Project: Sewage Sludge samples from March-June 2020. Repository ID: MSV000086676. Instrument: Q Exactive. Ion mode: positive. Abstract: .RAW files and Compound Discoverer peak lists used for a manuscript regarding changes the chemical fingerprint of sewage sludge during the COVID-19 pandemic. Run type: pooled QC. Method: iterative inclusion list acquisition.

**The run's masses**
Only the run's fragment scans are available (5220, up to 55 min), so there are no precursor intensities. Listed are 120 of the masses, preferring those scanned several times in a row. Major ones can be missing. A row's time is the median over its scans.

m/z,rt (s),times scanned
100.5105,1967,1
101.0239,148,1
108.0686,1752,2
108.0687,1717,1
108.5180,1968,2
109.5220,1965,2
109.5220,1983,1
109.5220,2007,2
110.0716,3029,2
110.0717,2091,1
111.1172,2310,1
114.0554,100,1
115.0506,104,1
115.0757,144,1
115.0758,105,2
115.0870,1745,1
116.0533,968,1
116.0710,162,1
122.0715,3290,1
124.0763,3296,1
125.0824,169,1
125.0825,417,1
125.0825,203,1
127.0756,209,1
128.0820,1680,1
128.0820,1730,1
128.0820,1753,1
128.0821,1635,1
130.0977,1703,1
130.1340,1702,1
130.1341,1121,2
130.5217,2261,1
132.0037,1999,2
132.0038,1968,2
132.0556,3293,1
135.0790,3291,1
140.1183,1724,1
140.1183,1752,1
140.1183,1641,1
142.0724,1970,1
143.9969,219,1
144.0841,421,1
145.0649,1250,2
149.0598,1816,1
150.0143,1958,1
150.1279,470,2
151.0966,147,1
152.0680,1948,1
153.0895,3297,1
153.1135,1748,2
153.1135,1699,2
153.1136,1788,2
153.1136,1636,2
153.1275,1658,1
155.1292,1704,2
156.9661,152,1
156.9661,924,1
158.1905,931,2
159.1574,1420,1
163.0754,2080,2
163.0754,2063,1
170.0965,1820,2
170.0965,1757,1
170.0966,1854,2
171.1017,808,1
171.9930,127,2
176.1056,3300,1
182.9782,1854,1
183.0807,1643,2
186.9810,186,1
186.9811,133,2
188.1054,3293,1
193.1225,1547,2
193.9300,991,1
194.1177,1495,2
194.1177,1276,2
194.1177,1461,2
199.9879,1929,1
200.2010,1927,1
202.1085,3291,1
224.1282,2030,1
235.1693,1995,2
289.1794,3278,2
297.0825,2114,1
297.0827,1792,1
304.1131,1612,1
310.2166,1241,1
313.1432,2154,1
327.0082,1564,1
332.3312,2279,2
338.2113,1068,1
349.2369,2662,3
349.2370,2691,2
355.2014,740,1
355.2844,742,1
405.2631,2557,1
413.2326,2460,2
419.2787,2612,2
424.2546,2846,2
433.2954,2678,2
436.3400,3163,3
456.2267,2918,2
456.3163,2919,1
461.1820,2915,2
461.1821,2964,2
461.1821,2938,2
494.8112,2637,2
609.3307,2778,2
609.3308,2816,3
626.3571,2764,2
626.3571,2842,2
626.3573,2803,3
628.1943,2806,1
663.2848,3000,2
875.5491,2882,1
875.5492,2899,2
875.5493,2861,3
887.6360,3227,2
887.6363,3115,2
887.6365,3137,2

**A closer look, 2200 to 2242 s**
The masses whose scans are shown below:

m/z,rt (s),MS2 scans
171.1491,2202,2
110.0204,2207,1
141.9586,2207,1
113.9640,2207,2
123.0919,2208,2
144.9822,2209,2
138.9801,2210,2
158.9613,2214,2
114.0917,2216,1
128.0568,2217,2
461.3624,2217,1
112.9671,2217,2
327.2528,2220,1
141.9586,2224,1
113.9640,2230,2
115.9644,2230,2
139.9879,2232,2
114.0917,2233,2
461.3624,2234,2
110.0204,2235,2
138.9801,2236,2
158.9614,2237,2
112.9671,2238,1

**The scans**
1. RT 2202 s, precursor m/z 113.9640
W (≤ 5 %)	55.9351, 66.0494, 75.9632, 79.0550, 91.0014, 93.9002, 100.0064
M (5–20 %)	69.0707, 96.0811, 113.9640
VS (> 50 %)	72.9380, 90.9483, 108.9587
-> Probably not a sample metabolite as such: iron adduct ion, FeC2H4NO+. Estimated probability 0.97.

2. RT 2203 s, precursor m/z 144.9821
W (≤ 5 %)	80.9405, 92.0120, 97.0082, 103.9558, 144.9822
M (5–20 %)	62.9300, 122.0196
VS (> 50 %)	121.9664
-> Reads as inorganic or metal-containing ion. Estimated probability 0.80.

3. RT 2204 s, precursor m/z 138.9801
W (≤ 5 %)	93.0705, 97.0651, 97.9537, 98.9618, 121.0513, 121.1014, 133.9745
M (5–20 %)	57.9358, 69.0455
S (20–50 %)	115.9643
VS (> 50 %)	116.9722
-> Reads as inorganic or metal-containing ion. Estimated probability 0.80.

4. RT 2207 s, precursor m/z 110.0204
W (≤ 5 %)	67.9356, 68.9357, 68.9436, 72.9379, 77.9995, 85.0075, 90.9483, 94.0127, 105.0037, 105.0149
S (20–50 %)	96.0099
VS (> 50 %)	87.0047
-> Reads as inorganic or metal-containing ion. Estimated probability 0.92.

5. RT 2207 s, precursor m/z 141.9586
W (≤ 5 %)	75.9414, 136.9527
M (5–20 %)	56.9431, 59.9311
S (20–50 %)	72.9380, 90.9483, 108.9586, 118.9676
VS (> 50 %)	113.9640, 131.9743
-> Reads as inorganic or metal-containing ion. Estimated probability 0.80.

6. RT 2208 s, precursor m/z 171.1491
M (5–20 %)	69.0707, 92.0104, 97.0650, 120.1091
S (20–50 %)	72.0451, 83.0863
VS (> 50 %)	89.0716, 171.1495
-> Tentatively 3-Cyclohexyl-1,1-dimethylurea, CN(C)C(=O)NC1CCCCC1 (C9H18N2O, [M+H]+). Estimated probability 0.54.
Peak formulas, by exact mass:
- 171.1495: precursor
- 97.0650: C6H9O+ (C3H10N2 lost)
- 89.0716: C3H9N2O+ (C6H10 lost)
- 83.0863: C6H11+ (C3H8N2O lost)
- 72.0451: C3H6NO+ (C6H13N lost)
- 69.0707: C5H9+
Candidates for C9H18N2O [M+H]+, with the chance of each:
- 3-Cyclohexyl-1,1-dimethylurea, CN(C)C(=O)NC1CCCCC1: 0.54
- something else: 0.46

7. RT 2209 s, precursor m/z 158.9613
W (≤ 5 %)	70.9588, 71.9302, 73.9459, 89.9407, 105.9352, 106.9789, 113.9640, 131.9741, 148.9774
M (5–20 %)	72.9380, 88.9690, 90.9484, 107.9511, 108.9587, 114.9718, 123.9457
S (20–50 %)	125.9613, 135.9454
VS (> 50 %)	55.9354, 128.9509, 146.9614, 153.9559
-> Reads as salt cluster ion. Estimated probability 0.80.

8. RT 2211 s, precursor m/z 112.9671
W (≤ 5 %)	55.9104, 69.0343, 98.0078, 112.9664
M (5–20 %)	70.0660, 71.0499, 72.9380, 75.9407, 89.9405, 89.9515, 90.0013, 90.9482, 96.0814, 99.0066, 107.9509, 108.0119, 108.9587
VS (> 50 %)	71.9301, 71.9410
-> Reads as inorganic or metal-containing ion. Estimated probability 0.80.

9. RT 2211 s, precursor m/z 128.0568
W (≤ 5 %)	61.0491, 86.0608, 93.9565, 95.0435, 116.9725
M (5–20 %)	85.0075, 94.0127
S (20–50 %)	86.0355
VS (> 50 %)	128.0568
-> Ion formula probably C3H6N5O+. This scan alone may not settle the call.

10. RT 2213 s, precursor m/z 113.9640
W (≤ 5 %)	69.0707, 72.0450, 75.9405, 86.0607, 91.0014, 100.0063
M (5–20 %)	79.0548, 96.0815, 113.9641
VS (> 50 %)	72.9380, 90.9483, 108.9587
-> Probably not a sample metabolite as such: iron adduct ion, FeC2H4NO+. Estimated probability 0.97.

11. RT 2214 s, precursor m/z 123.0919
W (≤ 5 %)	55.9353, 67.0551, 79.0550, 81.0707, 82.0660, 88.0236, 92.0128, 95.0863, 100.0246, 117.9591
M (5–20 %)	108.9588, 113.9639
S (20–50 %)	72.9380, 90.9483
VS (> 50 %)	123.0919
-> Reads as inorganic or metal-containing ion. This scan alone may not settle the call. Estimated probability 0.78.

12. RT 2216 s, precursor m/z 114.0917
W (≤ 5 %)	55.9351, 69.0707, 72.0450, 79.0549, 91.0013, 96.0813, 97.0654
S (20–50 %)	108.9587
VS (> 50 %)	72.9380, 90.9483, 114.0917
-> Ion formula probably C6H12NO+. Much of the strong signal is not assigned to this ion.

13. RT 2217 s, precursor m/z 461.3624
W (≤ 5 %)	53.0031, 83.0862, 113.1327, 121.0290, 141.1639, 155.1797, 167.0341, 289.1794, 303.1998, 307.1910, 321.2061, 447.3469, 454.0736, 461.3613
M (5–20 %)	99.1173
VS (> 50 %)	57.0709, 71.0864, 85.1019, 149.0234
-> Tentatively CC(C)CCCCCCCCOC(=O)c1ccccc1C(=O)OCCCCCCCC(C)C or a related isomer (C29H48O4, [M+H]+). Estimated probability 0.51. Class: Benzene and substituted derivatives.
Peak formulas, by exact mass:
- 461.3613: precursor
- 167.0341: C8H7O4+
- 149.0234: C8H5O3+
- 141.1639: C10H21+
- 99.1173: C7H15+
- 85.1019: C6H13+
- 71.0864: C5H11+
- 57.0709: C4H9+
Candidates for C29H48O4 [M+H]+, with the chance of each:
- CC(C)CCCCCCCCOC(=O)c1ccccc1C(=O)OCCCCCCCC(C)C: 0.16
- 1-O-decyl 2-O-undecyl benzene-1,2-dicarboxylate, CCCCCCCCCCCOC(=O)c1ccccc1C(=O)OCCCCCCCCCC: 0.08
- CC(C)CCCCCCCCCCOC(=O)c1ccccc1C(=O)OCCCCCC(C)C: 0.05
- 1-O-decyl 2-O-(9-methyldecyl) benzene-1,2-dicarboxylate, CCCCCCCCCCOC(=O)c1ccccc1C(=O)OCCCCCCCCC(C)C: 0.04
- 2-O-(8-methylnonyl) 1-O-undecyl benzene-1,2-dicarboxylate, CCCCCCCCCCCOC(=O)c1ccccc1C(=O)OCCCCCCCC(C)C: 0.03
- something else: 0.64

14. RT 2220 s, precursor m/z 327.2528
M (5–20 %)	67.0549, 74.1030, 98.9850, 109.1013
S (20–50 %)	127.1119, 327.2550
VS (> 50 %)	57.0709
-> Ion formula probably C19H35O4+.
Peak formulas, by exact mass:
- 327.2550: precursor
- 127.1119: C8H15O+
- 109.1013: C8H13+
- 67.0549: C5H7+
- 57.0709: C4H9+

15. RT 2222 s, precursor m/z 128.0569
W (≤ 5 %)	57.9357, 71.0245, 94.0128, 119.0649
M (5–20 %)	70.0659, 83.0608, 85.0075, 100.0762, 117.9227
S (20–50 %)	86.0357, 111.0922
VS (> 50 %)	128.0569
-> Ion formula probably C3H6N5O+.

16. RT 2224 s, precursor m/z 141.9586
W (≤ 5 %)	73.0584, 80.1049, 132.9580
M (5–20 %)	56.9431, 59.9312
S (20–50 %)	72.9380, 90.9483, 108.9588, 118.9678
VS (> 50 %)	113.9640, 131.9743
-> Reads as inorganic or metal-containing ion. Estimated probability 0.80.

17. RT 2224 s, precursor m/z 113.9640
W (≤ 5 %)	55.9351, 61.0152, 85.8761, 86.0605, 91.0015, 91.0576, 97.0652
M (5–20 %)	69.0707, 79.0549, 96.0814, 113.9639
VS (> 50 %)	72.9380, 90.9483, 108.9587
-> Probably not a sample metabolite as such: iron adduct ion, FeC2H4NO+. Estimated probability 0.97.

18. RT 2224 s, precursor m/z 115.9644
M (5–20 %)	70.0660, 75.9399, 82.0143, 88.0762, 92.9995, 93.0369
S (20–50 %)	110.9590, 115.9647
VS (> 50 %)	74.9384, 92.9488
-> Reads as inorganic or metal-containing ion. Estimated probability 0.80.

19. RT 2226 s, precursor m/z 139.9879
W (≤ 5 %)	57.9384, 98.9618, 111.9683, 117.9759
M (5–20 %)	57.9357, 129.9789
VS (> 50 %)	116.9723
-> Reads as inorganic or metal-containing ion. Estimated probability 0.80.

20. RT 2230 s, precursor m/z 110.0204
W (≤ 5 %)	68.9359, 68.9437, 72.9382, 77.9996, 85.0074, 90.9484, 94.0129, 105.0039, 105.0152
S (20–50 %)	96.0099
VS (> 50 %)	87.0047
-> Reads as inorganic or metal-containing ion. Estimated probability 0.92.

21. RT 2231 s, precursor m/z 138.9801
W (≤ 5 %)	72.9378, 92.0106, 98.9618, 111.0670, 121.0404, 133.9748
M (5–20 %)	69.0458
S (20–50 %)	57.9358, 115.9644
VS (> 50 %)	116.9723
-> Reads as inorganic or metal-containing ion. Estimated probability 0.80.

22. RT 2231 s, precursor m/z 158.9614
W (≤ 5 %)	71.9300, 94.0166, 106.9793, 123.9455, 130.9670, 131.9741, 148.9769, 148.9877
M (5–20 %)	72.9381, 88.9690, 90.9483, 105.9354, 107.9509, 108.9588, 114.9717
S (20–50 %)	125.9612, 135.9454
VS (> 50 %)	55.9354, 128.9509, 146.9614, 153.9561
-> Reads as salt cluster ion. Estimated probability 0.80.

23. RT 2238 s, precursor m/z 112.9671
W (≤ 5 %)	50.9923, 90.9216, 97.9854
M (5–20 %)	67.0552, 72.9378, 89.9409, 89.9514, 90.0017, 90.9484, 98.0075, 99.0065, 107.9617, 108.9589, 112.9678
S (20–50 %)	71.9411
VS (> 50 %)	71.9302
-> Reads as inorganic or metal-containing ion. Estimated probability 0.80.

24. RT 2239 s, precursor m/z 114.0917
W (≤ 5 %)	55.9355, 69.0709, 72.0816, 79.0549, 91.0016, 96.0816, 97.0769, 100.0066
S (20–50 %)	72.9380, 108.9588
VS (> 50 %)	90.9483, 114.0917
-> Ion formula probably C6H12NO+. Much of the strong signal is not assigned to this ion.

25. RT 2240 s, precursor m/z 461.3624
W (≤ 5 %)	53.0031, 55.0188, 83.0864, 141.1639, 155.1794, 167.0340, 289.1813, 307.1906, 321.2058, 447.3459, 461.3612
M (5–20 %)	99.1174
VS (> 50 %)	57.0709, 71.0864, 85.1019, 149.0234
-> Tentatively CC(C)CCCCCCCCOC(=O)c1ccccc1C(=O)OCCCCCCCC(C)C or a related isomer (C29H48O4, [M+H]+). Estimated probability 0.51. Class: Benzene and substituted derivatives.
Peak formulas, by exact mass:
- 461.3612: precursor
- 149.0234: C8H5O3+
- 141.1639: C10H21+
- 99.1174: C7H15+
- 85.1019: C6H13+
- 71.0864: C5H11+
- 57.0709: C4H9+
Candidates for C29H48O4 [M+H]+, with the chance of each:
- CC(C)CCCCCCCCOC(=O)c1ccccc1C(=O)OCCCCCCCC(C)C: 0.16
- 1-O-decyl 2-O-undecyl benzene-1,2-dicarboxylate, CCCCCCCCCCCOC(=O)c1ccccc1C(=O)OCCCCCCCCCC: 0.08
- CC(C)CCCCCCCCCCOC(=O)c1ccccc1C(=O)OCCCCCC(C)C: 0.05
- 1-O-decyl 2-O-(9-methyldecyl) benzene-1,2-dicarboxylate, CCCCCCCCCCOC(=O)c1ccccc1C(=O)OCCCCCCCCC(C)C: 0.04
- 2-O-(8-methylnonyl) 1-O-undecyl benzene-1,2-dicarboxylate, CCCCCCCCCCCOC(=O)c1ccccc1C(=O)OCCCCCCCC(C)C: 0.03
- something else: 0.64

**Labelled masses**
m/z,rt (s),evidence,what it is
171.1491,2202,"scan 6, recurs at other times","tentatively 3-Cyclohexyl-1,1-dimethylurea, C9H18N2O [M+H]+ (perhaps background, or a peak's tail)"
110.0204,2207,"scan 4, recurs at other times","probably an inorganic or metal-containing ion (perhaps background, or a peak's tail)"
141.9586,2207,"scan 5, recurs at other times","probably an inorganic or metal-containing ion (perhaps background, or a peak's tail)"
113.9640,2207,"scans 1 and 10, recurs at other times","probably an iron adduct ion (perhaps background, or a peak's tail)"
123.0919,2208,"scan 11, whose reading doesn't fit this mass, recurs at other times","unlabelled (perhaps background, or a peak's tail)"
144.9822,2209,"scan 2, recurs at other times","probably an inorganic or metal-containing ion (perhaps background, or a peak's tail)"
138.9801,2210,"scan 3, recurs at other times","probably an inorganic or metal-containing ion (perhaps background, or a peak's tail)"
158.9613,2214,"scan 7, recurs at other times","probably a salt cluster ion (perhaps background, or a peak's tail)"
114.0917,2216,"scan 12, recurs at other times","tentatively C6H12NO+ (the spectrum may be mixed) (perhaps background, or a peak's tail)"
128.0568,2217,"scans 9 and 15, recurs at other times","tentatively C3H6N5O+ (perhaps background, or a peak's tail)"
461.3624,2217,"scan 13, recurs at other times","tentatively CC(C)CCCCCCCCOC(=O)c1ccccc1C(=O)OCCCCCCCC(C)C or an isomer, C29H48O4 [M+H]+, usually a lab contaminant (perhaps background, or a peak's tail)"
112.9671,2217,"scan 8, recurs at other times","probably an inorganic or metal-containing ion (perhaps background, or a peak's tail)"
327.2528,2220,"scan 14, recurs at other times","tentatively C19H35O4+ (perhaps background, or a peak's tail)"
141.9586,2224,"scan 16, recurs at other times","probably an inorganic or metal-containing ion (perhaps background, or a peak's tail)"
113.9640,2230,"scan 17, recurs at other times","probably an iron adduct ion (perhaps background, or a peak's tail)"
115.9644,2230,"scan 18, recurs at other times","probably an inorganic or metal-containing ion (perhaps background, or a peak's tail)"
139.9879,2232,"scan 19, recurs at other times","probably an inorganic or metal-containing ion (perhaps background, or a peak's tail)"
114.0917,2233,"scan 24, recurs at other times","tentatively C6H12NO+ (the spectrum may be mixed) (perhaps background, or a peak's tail)"
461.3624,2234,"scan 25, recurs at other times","tentatively CC(C)CCCCCCCCOC(=O)c1ccccc1C(=O)OCCCCCCCC(C)C or an isomer, C29H48O4 [M+H]+, usually a lab contaminant (perhaps background, or a peak's tail)"
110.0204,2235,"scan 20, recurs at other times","probably an inorganic or metal-containing ion (perhaps background, or a peak's tail)"
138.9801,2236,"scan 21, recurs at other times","probably an inorganic or metal-containing ion (perhaps background, or a peak's tail)"
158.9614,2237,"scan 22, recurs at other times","probably a salt cluster ion (perhaps background, or a peak's tail)"
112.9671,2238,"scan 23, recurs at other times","probably an inorganic or metal-containing ion (perhaps background, or a peak's tail)"